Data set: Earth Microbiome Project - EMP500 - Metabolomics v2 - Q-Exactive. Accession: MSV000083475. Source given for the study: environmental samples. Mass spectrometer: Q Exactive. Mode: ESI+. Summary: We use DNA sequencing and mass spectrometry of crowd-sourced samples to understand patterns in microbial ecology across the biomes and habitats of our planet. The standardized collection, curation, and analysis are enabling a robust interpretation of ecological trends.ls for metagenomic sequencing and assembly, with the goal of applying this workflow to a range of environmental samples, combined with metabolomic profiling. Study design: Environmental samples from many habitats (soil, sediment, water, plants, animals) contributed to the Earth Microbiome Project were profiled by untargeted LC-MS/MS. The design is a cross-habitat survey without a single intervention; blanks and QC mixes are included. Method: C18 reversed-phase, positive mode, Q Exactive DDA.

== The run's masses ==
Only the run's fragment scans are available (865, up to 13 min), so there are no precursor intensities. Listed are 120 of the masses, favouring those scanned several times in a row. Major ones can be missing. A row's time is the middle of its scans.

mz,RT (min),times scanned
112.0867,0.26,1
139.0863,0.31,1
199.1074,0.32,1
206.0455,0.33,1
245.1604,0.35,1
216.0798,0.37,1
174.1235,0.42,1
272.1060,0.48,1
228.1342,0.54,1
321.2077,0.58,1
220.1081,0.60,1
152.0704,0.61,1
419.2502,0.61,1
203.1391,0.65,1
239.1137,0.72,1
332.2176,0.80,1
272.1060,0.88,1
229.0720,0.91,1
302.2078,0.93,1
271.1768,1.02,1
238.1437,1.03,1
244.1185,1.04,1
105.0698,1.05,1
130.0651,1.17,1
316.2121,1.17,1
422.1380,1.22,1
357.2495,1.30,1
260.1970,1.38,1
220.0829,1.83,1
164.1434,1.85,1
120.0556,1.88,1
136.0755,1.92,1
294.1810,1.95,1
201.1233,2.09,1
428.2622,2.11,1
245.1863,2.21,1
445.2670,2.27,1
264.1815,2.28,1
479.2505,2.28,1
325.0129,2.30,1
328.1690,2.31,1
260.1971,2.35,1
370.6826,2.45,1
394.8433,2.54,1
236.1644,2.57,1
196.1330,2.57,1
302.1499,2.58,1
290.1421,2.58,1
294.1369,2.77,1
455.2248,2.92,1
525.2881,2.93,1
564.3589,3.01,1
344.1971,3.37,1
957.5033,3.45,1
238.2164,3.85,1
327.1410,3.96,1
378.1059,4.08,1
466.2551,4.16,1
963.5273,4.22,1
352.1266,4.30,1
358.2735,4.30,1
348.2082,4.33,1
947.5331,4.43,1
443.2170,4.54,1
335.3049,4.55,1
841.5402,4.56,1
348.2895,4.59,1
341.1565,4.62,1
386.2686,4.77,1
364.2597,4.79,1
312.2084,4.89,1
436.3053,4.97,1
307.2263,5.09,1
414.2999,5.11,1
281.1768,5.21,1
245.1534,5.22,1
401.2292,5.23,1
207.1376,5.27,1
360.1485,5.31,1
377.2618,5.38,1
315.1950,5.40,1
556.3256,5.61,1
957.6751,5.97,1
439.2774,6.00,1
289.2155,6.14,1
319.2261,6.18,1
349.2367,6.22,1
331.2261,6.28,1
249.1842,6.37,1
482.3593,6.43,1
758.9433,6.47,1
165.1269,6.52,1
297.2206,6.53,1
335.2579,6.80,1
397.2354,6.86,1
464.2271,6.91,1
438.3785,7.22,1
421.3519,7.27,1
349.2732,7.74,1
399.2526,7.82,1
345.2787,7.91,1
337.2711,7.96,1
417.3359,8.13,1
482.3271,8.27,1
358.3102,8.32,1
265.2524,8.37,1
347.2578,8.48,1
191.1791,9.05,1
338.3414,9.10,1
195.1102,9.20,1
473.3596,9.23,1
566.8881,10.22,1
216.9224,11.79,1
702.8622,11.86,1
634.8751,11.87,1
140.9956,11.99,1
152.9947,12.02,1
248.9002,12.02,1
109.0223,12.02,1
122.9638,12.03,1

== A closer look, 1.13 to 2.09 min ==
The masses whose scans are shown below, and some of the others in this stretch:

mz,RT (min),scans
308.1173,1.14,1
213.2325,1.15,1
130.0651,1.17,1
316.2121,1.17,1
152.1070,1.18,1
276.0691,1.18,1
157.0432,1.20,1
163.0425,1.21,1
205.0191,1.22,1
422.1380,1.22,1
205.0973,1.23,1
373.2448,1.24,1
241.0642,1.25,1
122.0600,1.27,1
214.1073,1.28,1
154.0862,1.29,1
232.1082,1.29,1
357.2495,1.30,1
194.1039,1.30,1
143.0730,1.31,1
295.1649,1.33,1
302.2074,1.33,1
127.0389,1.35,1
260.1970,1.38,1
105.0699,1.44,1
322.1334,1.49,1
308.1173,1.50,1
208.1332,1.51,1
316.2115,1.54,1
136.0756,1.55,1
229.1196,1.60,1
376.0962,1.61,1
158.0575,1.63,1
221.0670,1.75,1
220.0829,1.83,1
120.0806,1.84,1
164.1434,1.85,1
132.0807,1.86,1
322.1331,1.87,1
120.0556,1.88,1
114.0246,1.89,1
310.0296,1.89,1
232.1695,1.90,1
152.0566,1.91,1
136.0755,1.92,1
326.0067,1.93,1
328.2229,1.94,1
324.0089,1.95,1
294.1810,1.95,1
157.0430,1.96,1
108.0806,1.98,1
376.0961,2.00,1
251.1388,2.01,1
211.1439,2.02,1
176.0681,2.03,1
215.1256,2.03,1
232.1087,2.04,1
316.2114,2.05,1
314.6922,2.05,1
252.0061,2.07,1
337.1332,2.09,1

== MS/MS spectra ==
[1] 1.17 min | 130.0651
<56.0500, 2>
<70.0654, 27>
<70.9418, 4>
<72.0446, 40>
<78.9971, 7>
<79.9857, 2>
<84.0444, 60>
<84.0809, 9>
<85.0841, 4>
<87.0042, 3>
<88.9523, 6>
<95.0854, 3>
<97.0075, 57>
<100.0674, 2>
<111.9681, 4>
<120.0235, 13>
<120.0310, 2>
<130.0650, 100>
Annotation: Ion formula probably C9H8N+. Some main peaks are unassigned, so the spectrum may be mixed.

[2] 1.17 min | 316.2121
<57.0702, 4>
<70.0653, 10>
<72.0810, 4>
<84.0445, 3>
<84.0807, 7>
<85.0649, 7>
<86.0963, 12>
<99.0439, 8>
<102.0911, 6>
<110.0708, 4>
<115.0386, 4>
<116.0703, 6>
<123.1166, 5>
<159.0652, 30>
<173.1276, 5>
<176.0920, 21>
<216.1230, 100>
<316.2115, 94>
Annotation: [M+H]+ of C16H29NO5; best candidate, uncertain: COC(=O)CCC(=O)OCCN1C(C)(C)CC(O)CC1(C)C.
Peak formulas, by exact mass: 70.0653 = C4H8N+ | 84.0807 = C5H10N+ | 85.0649 = C5H9O+ | 86.0963 = C5H12N+ | 99.0439 = C5H7O2+ | 102.0911 = C5H12NO+ | 116.0703 = C5H10NO2+ | 123.1166 = C9H15+ | 159.0652 = C7H11O4+ | 176.0920 = C7H14NO4+ | 216.1230 = C10H18NO4+ | 316.2115 = C16H30NO5+ precursor
Possible structures for C16H29NO5 [M+H]+ (probability): COC(=O)CCC(=O)OCCN1C(C)(C)CC(O)CC1(C)C, p=63% | C=C(CC(=O)OC)OOCCN1C(C)(C)CC(O)CC1(C)C, p=6% | COC(=O)CCC(=O)OCCN1C(C)(C)CCC(O)C1(C)C, p=3% | something else, p=28%

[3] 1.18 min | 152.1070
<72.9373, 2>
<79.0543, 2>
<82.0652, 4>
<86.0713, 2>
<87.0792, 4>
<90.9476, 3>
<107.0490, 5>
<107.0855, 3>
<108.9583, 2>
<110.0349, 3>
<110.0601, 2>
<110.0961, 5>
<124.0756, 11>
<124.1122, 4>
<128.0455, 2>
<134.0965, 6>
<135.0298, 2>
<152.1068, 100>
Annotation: The ion is C9H14NO+.
Peak formulas, by exact mass: 79.0543 = C6H7+ (C3H7NO lost) | 82.0652 = C5H8N+ (C4H6O lost) | 107.0490 = C7H7O+ (C2H7N lost) | 107.0855 = C8H11+ (CH3NO lost) | 110.0601 = C6H8NO+ (C3H6 lost) | 110.0961 = C7H12N+ (C2H2O lost) | 124.0756 = C7H10NO+ (C2H4 lost) | 124.1122 = C8H14N+ (CO lost) | 134.0965 = C9H12N+ (H2O lost) | 152.1068 = C9H14NO+ precursor
Possible structures for C9H13NO [M+H]+ (probability): Mearsine, CC1=NC2CC(=O)C1C(C)C2, p=5% | 2,3,5,6,7,8-hexahydro-1H-quinolin-4-one, O=C1CCNC2=C1CCCC2, p=4% | 2,3,4,6,7,8-hexahydro-1H-quinolin-5-one, O=C1CCCC2=C1CCCN2, p=3% | something else, p=88%

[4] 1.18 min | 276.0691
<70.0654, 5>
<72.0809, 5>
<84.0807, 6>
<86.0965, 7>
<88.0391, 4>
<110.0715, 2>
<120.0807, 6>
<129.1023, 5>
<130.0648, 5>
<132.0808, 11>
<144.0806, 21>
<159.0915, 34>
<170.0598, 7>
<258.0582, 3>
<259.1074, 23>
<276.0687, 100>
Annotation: Low-mass fragments fit 144.0806 C10H10N+, 132.0808 C9H10N+, 130.0648 C9H8N+, 120.0807 C8H10N+, 88.0391 C3H6NO2+, 72.0809 C4H10N+, 70.0654 C4H8N+.

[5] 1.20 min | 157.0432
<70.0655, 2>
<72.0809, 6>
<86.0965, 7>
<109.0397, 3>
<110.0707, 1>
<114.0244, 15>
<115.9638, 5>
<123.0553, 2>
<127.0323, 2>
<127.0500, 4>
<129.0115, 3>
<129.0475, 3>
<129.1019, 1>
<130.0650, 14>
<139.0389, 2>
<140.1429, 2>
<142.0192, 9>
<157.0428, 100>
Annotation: Ion formula probably C6H9N2OS+.
Peak formulas, by exact mass: 70.0655 = C4H8N+ (C2HNOS lost) | 109.0397 = C5H5N2O+ (CH4S lost) | 123.0553 = C6H7N2O+ (H2S lost) | 127.0323 = C5H7N2S+ (CH2O lost) | 129.0115 = C4H5N2OS+ (C2H4 lost) | 129.0475 = C5H9N2S+ (CO lost) | 142.0192 = C5H6N2OS+• | 157.0428 = C6H9N2OS+ precursor
Possible structures for C6H8N2OS [M+H]+ (probability): 2-methoxy-3-methylsulfanylpyrazine, COc1nccnc1SC, p=6% | 5-methyl-2-methylsulfanyl-1H-imidazole-4-carbaldehyde, CSc1nc(C=O)c(C)[nH]1, p=4% | 3-methyl-2-methylsulfanylimidazole-4-carbaldehyde, CSc1ncc(C=O)n1C, p=3% | something else, p=87%

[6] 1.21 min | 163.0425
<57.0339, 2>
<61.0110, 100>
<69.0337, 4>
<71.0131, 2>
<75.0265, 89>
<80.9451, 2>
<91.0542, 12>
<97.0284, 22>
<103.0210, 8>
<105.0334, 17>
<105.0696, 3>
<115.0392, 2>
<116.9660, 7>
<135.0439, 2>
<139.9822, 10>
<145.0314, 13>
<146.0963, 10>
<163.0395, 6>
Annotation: [M+H]+ of C6H10O3S; best candidate, uncertain: 5-methylsulfanyl-3-oxopentanoic acid, CSCCC(=O)CC(=O)O.
Peak formulas, by exact mass: 61.0110 = C2H5S+ | 69.0337 = C4H5O+ (C2H6O2S lost) | 75.0265 = C3H7S+ (C3H4O3 lost) | 97.0284 = C5H5O2+ | 103.0210 = C4H7OS+ (C2H4O2 lost) | 145.0314 = C6H9O2S+ (H2O lost)
Possible structures for C6H10O3S [M+H]+ (probability): 5-methylsulfanyl-3-oxopentanoic acid, CSCCC(=O)CC(=O)O, p=54% | 1,2-dihydroxy-5-(methylthio)pent-1-en-3-one, CSCCC(=O)C(O)=CO, p=13% | something else, p=33%

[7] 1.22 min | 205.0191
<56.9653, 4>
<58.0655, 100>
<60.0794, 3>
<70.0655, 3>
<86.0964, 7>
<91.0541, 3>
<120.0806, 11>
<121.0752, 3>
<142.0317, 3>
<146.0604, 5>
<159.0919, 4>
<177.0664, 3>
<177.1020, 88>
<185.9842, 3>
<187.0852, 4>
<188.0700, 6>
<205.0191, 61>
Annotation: Unassigned.

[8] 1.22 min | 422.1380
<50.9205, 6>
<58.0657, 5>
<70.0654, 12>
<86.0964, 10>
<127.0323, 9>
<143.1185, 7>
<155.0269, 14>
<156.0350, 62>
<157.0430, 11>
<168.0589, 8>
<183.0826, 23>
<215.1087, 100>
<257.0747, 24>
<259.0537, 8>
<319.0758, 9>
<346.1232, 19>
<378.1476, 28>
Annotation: Neutral losses: CO2 to 378.1476. Candidate ion formulas, none certain: C19H24N3O6S+ 0.77. If right, neutral C19H23N3O6S, [M+H]+. If C19H24N3O6S+: fragment formulas: 378.1476 C18H24N3O4S+, 259.0537 C13H11N2O2S+, 257.0747 C14H13N2OS+, 168.0589 C7H10N3S+, 157.0430 C6H9N2OS+, 155.0269 C6H7N2OS+, 143.1185 C7H15N2O+, 127.0323 C5H7N2S+, 86.0964 C5H12N+, 70.0654 C4H8N+, 58.0657 C3H8N+.

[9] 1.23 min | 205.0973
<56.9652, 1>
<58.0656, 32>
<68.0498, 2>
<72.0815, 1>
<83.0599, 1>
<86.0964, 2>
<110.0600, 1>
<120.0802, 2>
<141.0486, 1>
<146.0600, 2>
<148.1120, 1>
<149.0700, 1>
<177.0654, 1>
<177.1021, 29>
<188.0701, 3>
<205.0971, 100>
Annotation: Likely formula C11H12N2O2 ([M+H]+, ion C11H13N2O2+).
Peak formulas, by exact mass: 58.0656 = C3H8N+ | 68.0498 = C4H6N+ | 110.0600 = C6H8NO+ (C5H5NO lost) | 120.0802 = C8H10N+ (C3H3NO2 lost) | 146.0600 = C9H8NO+ (C2H5NO lost) | 149.0700 = C8H9N2O+ (C3H4O lost) | 177.1021 = C10H13N2O+ (CO lost) | 188.0701 = C11H10NO2+ (NH3 lost) | 205.0971 = C11H13N2O2+ precursor
Possible structures for C11H12N2O2 [M+H]+ (probability): 3,4-dimethyl-1,3-dihydro-1,4-benzodiazepine-2,5-dione, CC1C(=O)Nc2ccccc2C(=O)N1C, p=26% | 4-hydroxyantipyrine, Cc1cc(=O)n(-c2ccc(O)cc2)n1C, p=5% | something else, p=69%

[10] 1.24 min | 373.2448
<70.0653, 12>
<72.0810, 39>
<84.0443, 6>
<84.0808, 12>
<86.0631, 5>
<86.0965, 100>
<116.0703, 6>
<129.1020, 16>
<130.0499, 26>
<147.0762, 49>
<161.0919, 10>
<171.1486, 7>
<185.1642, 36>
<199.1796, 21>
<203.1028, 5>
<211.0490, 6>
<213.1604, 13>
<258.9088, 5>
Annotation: Tentatively Ile-Ile-Gln, CCC(C)C(N)C(=O)NC(C(=O)NC(CCC(N)=O)C(=O)O)C(C)CC or a related isomer (C17H32N4O5, [M+H]+).
Peak formulas, by exact mass: 70.0653 = C4H8N+ | 72.0810 = C4H10N+ | 84.0443 = C4H6NO+ | 84.0808 = C5H10N+ | 86.0965 = C5H12N+ | 116.0703 = C5H10NO2+ | 129.1020 = C6H13N2O+ | 130.0499 = C5H8NO3+ | 147.0762 = C5H11N2O3+ | 161.0919 = C6H13N2O3+ | 171.1486 = C9H19N2O+ | 185.1642 = C10H21N2O+ | 199.1796 = C11H23N2O+ | 203.1028 = C8H15N2O4+ | 213.1604 = C11H21N2O2+
Possible structures for C17H32N4O5 [M+H]+ (probability): Ile-Ile-Gln, CCC(C)C(N)C(=O)NC(C(=O)NC(CCC(N)=O)C(=O)O)C(C)CC, p=8% | Ile-Leu-Gln, CCC(C)C(N)C(=O)NC(CC(C)C)C(=O)NC(CCC(N)=O)C(=O)O, p=5% | Leu-Ile-Gln, CCC(C)C(NC(=O)C(N)CC(C)C)C(=O)NC(CCC(N)=O)C(=O)O, p=4% | Leu-Leu-Gln, CC(C)CC(N)C(=O)NC(CC(C)C)C(=O)NC(CCC(N)=O)C(=O)O, p=4% | something else, p=79%

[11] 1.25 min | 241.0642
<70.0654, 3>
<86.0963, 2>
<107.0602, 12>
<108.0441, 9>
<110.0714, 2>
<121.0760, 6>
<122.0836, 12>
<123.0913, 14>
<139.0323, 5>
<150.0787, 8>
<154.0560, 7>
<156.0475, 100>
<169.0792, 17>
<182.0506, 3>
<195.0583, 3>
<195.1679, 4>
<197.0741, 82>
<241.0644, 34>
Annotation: Ion formula probably C10H13N2O3S+.
Peak formulas, by exact mass: 107.0602 = C6H7N2+ | 108.0441 = C6H6NO+ | 121.0760 = C7H9N2+ | 122.0836 = C7H10N2+• | 123.0913 = C7H11N2+ | 139.0323 = C6H7N2S+ | 156.0475 = C7H10NOS+ (C3H3NO2 lost) | 169.0792 = C8H13N2S+ (C2O3 lost) | 197.0741 = C9H13N2OS+ (CO2 lost) | 241.0644 = C10H13N2O3S+ precursor
Possible structures for C10H12N2O3S [M+H]+ (probability): CCC1=CN2CC(C(=O)O)=S(=O)=C2N=C1C, p=5% | CCCC1=CN2CC(C(=O)O)=S(=O)=C2N=C1, p=4% | Bentazone, CC(C)N1C(=O)c2ccccc2NS1(=O)=O, p=4% | CC(C)C1=CN2CC(C(=O)O)=S(=O)=C2N=C1, p=4% | CC1(C(=O)O)CSC(=C2N=CC=CC2O)N1 (in silico), p=3% | something else, p=80%

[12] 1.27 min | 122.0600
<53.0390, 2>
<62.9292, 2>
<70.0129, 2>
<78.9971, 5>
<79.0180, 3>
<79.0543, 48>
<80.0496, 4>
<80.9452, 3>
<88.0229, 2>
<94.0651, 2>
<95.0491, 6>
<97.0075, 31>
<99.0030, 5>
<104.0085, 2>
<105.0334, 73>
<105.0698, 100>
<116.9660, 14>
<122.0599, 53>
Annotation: The ion is C7H8NO+.

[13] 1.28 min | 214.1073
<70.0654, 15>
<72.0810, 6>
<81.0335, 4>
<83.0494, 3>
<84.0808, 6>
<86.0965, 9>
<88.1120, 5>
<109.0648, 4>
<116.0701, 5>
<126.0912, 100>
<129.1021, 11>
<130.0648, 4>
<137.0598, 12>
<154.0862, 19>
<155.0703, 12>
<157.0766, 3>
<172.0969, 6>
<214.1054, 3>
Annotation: Likely formula C10H15NO4 ([M+H]+, ion C10H16NO4+).
Peak formulas, by exact mass: 70.0654 = C4H8N+ | 72.0810 = C4H10N+ | 81.0335 = C5H5O+ | 84.0808 = C5H10N+ | 86.0965 = C5H12N+ | 109.0648 = C7H9O+ | 116.0701 = C5H10NO2+ (C5H6O2 lost) | 126.0912 = C7H12NO+ (C3H4O3 lost) | 130.0648 = C9H8N+ | 137.0598 = C8H9O2+ (C2H7NO2 lost) | 154.0862 = C8H12NO2+ (C2H4O2 lost) | 155.0703 = C8H11O3+ (C2H5NO lost) | 172.0969 = C8H14NO3+ (C2H2O lost) | 214.1054 = C10H16NO4+ precursor

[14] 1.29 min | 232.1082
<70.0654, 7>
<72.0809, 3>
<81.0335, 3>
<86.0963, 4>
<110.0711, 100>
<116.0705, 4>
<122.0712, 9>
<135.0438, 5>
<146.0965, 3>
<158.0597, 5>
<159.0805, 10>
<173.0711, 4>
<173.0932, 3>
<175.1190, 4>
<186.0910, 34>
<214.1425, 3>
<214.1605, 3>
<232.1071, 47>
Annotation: Ion formula probably C12H14N3O2+. A better scan would help confirm this.
Peak formulas, by exact mass: 70.0654 = C4H8N+ | 110.0711 = C5H8N3+ | 116.0705 = C5H10NO2+ | 122.0712 = C6H8N3+ | 135.0438 = C8H7O2+ (C4H7N3 lost) | 158.0597 = C10H8NO+ (C2H6N2O lost) | 159.0805 = C11H11O+ (CH3N3O lost) | 232.1071 = C12H14N3O2+ precursor

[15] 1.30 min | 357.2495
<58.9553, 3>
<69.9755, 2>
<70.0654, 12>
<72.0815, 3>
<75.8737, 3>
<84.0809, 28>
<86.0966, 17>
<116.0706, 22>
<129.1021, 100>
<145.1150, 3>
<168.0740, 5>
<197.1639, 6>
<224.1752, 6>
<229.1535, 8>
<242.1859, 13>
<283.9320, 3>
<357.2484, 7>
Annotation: Tentatively Lys-Leu-Pro, CC(C)CC(NC(=O)C(N)CCCCN)C(=O)N1CCCC1C(=O)O or a related isomer (C17H32N4O4, [M+H]+). Class: Carboxylic acids and derivatives.
Peak formulas, by exact mass: 70.0654 = C4H8N+ | 84.0809 = C5H10N+ | 86.0966 = C5H12N+ | 116.0706 = C5H10NO2+ | 129.1021 = C6H13N2O+ | 197.1639 = C11H21N2O+ | 224.1752 = C12H22N3O+ | 229.1535 = C11H21N2O3+ | 242.1859 = C12H24N3O2+ | 357.2484 = C17H33N4O4+ precursor
Possible structures for C17H32N4O4 [M+H]+ (probability): Lys-Leu-Pro, CC(C)CC(NC(=O)C(N)CCCCN)C(=O)N1CCCC1C(=O)O, p=11% | Lys-Ile-Pro, CCC(C)C(NC(=O)C(N)CCCCN)C(=O)N1CCCC1C(=O)O, p=11% | something else, p=78%

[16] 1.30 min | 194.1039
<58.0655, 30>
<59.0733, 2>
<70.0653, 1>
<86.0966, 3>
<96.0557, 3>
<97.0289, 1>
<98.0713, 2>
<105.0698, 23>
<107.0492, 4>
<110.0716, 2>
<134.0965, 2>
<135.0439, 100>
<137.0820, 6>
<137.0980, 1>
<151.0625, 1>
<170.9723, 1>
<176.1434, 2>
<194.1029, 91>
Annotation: Ion formula probably C8H12N5O+. This spectrum alone may not be enough to confirm it.

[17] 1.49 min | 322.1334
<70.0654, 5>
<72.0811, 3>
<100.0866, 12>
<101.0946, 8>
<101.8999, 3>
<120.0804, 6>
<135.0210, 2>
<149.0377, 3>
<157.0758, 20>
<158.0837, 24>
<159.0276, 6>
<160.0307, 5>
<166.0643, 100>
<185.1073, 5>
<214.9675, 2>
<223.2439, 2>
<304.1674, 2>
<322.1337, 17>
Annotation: Candidate ion formulas, none certain: C22H16N3+ 0.85; C14H20N5O2S+ 0.09. If right, neutral C22H15N3, [M+H]+. If C22H16N3+: assigned product ions: 166.0643 C12H8N+, 157.0758 C10H9N2+.

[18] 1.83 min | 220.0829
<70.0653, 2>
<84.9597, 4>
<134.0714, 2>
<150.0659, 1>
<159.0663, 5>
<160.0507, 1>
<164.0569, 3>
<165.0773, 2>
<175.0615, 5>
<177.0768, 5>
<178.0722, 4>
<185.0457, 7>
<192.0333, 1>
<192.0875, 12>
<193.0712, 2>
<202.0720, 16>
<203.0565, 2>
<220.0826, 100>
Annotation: Level 2: C9H9N5O2 | [M+H]+ | CCC(=O)c1cnc2[nH]c(N)nc(=O)c2n1.
Peak formulas, by exact mass: 134.0714 = C7H8N3+ (C2H2N2O2 lost) | 150.0659 = C7H8N3O+ (C2H2N2O lost) | 159.0663 = C8H7N4+ (CH3NO2 lost) | 160.0507 = C8H6N3O+ (CH4N2O lost) | 164.0569 = C6H6N5O+ (*c1cnc2[nH]c(N)nc(=O)c2n1) | 165.0773 = C7H9N4O+ (C2HNO lost) | 175.0615 = C8H7N4O+ (CH3NO lost) | 177.0768 = C8H9N4O+ (HNCO lost) | 178.0722 = C7H8N5O+ (C2H2O lost) | 185.0457 = C9H5N4O+ (H2O + NH3 lost) | 192.0875 = C8H10N5O+ (CO lost) | 193.0712 = C8H9N4O2+ (HCN lost) | 202.0720 = C9H8N5O+ (H2O lost) | 203.0565 = C9H7N4O2+ (NH3 lost) | 220.0826 = C9H10N5O2+ precursor

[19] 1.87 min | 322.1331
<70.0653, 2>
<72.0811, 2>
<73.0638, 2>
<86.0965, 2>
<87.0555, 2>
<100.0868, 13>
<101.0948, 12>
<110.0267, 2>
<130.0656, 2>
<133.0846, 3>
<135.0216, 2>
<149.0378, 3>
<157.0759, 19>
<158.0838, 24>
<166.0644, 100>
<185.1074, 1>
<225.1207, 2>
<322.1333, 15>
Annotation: Low-mass fragments fit 157.0759 C10H9N2+, 100.0868 C4H10N3+. Candidate ion formulas, none certain: C14H20N5O2S+ 0.37.

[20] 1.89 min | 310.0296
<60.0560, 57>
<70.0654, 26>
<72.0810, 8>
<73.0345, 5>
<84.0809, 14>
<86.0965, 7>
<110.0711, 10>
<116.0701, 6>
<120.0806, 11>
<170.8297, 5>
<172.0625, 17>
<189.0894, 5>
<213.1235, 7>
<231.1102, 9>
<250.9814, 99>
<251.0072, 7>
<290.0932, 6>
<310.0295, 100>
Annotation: Likely formula C11H12BrN5O ([M+H]+, ion C11H13BrN5O+).
Peak formulas, by exact mass: 70.0654 = C4H8N+ | 72.0810 = C4H10N+ | 84.0809 = C5H10N+ | 110.0711 = C5H8N3+ | 120.0806 = C8H10N+ | 250.9814 = C10H8BrN2O+ (CH5N3 lost) | 310.0295 = C11H13BrN5O+ precursor
Possible structures for C11H12BrN5O [M+H]+ (probability): Monobromoisophakellin, NC1=NC23CCCN2C(=O)c2[nH]cc(Br)c2C3N1, p=9% | monobromophakellin, NC1=NC23CCCN2C(=O)c2cc(Br)cn2C3N1, p=5% | NC1=NC2n3c(Br)ccc3C(=O)N3CCCC23N1, p=5% | something else, p=81%

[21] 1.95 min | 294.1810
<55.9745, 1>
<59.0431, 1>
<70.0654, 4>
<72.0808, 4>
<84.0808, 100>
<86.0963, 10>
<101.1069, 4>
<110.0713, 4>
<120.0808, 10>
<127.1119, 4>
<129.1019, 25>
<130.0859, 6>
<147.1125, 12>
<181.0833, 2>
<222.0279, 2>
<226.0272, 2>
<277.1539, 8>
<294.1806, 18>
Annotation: Tentatively Lysylphenylalanine, NCCCCC(N)C(=O)NC(Cc1ccccc1)C(=O)O or a related isomer (C15H23N3O3, [M+H]+). Class: Carboxylic acids and derivatives.
Peak formulas, by exact mass: 84.0808 = C5H10N+ | 86.0963 = C5H12N+ | 120.0808 = C8H10N+ | 129.1019 = C6H13N2O+ | 130.0859 = C6H12NO2+ | 147.1125 = C6H15N2O2+ | 277.1539 = C15H21N2O3+ (NH3 lost) | 294.1806 = C15H24N3O3+ precursor
Possible structures for C15H23N3O3 [M+H]+ (probability): Lysylphenylalanine, NCCCCC(N)C(=O)NC(Cc1ccccc1)C(=O)O, p=35% | phenylalanyllysine, NCCCCC(NC(=O)C(N)Cc1ccccc1)C(=O)O, p=6% | something else, p=59%

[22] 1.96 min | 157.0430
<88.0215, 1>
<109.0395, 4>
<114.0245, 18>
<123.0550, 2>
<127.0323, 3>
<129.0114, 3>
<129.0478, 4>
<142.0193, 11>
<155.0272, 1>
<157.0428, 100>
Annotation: Ion formula probably C6H9N2OS+.
Peak formulas, by exact mass: 109.0395 = C5H5N2O+ (CH4S lost) | 123.0550 = C6H7N2O+ (H2S lost) | 127.0323 = C5H7N2S+ (CH2O lost) | 129.0114 = C4H5N2OS+ (C2H4 lost) | 129.0478 = C5H9N2S+ (CO lost) | 142.0193 = C5H6N2OS+• | 157.0428 = C6H9N2OS+ precursor
Possible structures for C6H8N2OS [M+H]+ (probability): 2-methoxy-3-methylsulfanylpyrazine, COc1nccnc1SC, p=6% | 5-methyl-2-methylsulfanyl-1H-imidazole-4-carbaldehyde, CSc1nc(C=O)c(C)[nH]1, p=4% | 3-methyl-2-methylsulfanylimidazole-4-carbaldehyde, CSc1ncc(C=O)n1C, p=3% | something else, p=87%

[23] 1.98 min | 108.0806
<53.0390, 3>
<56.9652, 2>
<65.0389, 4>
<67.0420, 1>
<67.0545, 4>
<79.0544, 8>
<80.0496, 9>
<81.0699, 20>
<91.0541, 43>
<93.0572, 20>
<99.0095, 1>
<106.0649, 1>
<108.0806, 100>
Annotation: Likely formula C7H9N ([M+H]+, ion C7H10N+).
Peak formulas, by exact mass: 53.0390 = C4H5+ (C3H5N lost) | 65.0389 = C5H5+ (C2H5N lost) | 67.0545 = C5H7+ (C2H3N lost) | 79.0544 = C6H7+ (CH3N lost) | 80.0496 = C5H6N+ (C2H4 lost) | 81.0699 = C6H9+ (HCN lost) | 91.0541 = C7H7+ (NH3 lost) | 93.0572 = C6H7N+• | 108.0806 = C7H10N+ precursor

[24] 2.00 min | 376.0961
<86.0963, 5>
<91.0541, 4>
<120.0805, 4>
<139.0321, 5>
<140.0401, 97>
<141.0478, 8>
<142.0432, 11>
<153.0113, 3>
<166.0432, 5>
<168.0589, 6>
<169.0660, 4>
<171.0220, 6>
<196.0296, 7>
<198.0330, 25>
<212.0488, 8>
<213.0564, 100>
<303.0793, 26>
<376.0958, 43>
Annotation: Ion C17H18N3O5S+; neutral C17H17N3O5S, RDBE 11; structure open.
Peak formulas, by exact mass: 86.0963 = C5H12N+ | 120.0805 = C8H10N+ | 139.0321 = C6H7N2S+ | 140.0401 = C6H8N2S+• | 141.0478 = C6H9N2S+ | 166.0432 = C7H8N3S+ | 168.0589 = C7H10N3S+ | 303.0793 = C15H15N2O3S+ (C2H3NO2 lost) | 376.0958 = C17H18N3O5S+ precursor

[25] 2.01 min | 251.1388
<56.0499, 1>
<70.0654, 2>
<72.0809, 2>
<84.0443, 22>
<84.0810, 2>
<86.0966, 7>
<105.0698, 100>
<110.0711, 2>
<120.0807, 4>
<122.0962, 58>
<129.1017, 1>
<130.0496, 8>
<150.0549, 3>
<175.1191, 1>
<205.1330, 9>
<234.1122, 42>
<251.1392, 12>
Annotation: Likely formula C13H18N2O3 ([M+H]+, ion C13H19N2O3+).
Peak formulas, by exact mass: 84.0443 = C4H6NO+ | 86.0966 = C5H12N+ | 105.0698 = C8H9+ | 122.0962 = C8H12N+ | 130.0496 = C5H8NO3+ | 205.1330 = C12H17N2O+ (CH2O2 lost) | 234.1122 = C13H16NO3+ (NH3 lost) | 251.1392 = C13H19N2O3+ precursor
Possible structures for C13H18N2O3 [M+H]+ (probability): 2-amino-5-oxo-5-(2-phenylethylamino)pentanoic acid, NC(CCC(=O)NCCc1ccccc1)C(=O)O (in silico), p=23% | something else, p=77%

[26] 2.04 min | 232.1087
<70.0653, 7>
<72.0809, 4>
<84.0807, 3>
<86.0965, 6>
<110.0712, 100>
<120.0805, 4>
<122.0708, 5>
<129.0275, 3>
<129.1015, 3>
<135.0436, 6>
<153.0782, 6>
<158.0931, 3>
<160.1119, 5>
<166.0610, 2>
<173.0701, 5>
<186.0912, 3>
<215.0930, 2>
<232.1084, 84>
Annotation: Likely formula C12H13N3O2 ([M+H]+, ion C12H14N3O2+). Class: Benzodioxoles. A better scan would help confirm this.
Peak formulas, by exact mass: 70.0653 = C4H8N+ | 110.0712 = C5H8N3+ | 120.0805 = C8H10N+ | 122.0708 = C6H8N3+ | 135.0436 = C8H7O2+ (C4H7N3 lost) | 160.1119 = C11H14N+ (CN2O2 lost) | 173.0701 = C10H9N2O+ (C2H5NO lost) | 232.1084 = C12H14N3O2+ precursor
Possible structures for C12H13N3O2 [M+H]+ (probability): Preclathridine A, Cn1cc(Cc2ccc3c(c2)OCO3)nc1N, p=31% | 4-(1,3-benzodioxol-5-ylmethyl)-5-methyl-1H-imidazol-2-amine, Cc1[nH]c(N)nc1Cc1ccc2c(c1)OCO2, p=19% | something else, p=50%

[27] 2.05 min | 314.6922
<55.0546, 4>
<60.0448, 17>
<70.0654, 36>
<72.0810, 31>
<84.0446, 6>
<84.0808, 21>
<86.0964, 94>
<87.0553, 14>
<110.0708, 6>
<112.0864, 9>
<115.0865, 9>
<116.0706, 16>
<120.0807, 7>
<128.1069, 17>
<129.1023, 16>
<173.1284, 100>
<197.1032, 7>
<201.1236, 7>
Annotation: Low-mass fragments fit 112.0864 C5H10N3+, 110.0708 C5H8N3+, 87.0553 C3H7N2O+, 86.0964 C5H12N+, 84.0808 C5H10N+, 84.0446 C4H6NO+, 72.0810 C4H10N+, 70.0654 C4H8N+, 60.0448 C2H6NO+.

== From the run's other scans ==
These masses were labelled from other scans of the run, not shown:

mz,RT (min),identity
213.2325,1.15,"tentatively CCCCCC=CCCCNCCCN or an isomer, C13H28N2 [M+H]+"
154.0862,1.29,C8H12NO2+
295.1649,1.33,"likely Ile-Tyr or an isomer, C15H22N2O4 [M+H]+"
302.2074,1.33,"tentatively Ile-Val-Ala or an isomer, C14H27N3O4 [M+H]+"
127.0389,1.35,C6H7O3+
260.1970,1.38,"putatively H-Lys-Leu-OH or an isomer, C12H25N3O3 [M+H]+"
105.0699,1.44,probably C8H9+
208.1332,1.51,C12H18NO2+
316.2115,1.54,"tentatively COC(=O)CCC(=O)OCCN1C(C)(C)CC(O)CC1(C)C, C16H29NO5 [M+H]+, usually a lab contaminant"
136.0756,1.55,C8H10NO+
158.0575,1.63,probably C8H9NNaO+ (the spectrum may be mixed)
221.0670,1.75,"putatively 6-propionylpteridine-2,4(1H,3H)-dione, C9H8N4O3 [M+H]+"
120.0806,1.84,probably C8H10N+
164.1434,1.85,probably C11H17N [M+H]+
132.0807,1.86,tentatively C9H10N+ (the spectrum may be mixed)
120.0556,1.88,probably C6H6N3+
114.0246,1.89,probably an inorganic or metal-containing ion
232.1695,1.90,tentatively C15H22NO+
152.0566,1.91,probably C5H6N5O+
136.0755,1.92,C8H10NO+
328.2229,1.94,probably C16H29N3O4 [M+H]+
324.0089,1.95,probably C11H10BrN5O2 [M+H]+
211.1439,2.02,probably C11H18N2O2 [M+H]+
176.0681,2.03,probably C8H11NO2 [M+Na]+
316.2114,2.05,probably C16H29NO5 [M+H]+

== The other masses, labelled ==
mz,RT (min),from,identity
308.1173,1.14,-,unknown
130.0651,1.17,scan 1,tentatively C9H8N+ (the spectrum may be mixed)
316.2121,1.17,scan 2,"tentatively COC(=O)CCC(=O)OCCN1C(C)(C)CC(O)CC1(C)C, C16H29NO5 [M+H]+, usually a lab contaminant"
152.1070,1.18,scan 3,C9H14NO+
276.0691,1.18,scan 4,unknown
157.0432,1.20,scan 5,tentatively C6H9N2OS+
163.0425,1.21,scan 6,"tentatively 5-methylsulfanyl-3-oxopentanoic acid, C6H10O3S [M+H]+"
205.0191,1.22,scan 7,unknown
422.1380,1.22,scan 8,unknown
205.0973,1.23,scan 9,probably C11H12N2O2 [M+H]+
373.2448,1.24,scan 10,"tentatively Ile-Ile-Gln or an isomer, C17H32N4O5 [M+H]+"
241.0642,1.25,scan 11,tentatively C10H13N2O3S+
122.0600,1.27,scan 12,probably C7H8NO+
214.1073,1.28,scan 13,probably C10H15NO4 [M+H]+
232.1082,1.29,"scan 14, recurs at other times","tentatively C12H14N3O2+ (perhaps background, or a peak's tail)"
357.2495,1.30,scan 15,"tentatively Lys-Leu-Pro or an isomer, C17H32N4O4 [M+H]+"
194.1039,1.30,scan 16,tentatively C8H12N5O+
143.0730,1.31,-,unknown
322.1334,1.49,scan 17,unknown
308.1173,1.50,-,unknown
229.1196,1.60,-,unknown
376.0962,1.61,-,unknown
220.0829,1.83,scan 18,"putatively CCC(=O)c1cnc2[nH]c(N)nc(=O)c2n1, C9H9N5O2 [M+H]+"
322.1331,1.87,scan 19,unknown
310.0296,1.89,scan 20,probably C11H12BrN5O [M+H]+
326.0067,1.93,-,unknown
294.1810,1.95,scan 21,"tentatively Lysylphenylalanine or an isomer, C15H23N3O3 [M+H]+"
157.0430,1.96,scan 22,tentatively C6H9N2OS+
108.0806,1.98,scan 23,probably C7H9N [M+H]+
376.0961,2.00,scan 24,C17H18N3O5S+
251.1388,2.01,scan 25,probably C13H18N2O3 [M+H]+
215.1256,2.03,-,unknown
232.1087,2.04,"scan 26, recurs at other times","probably C12H13N3O2 [M+H]+ (perhaps background, or a peak's tail)"
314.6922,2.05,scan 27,unknown
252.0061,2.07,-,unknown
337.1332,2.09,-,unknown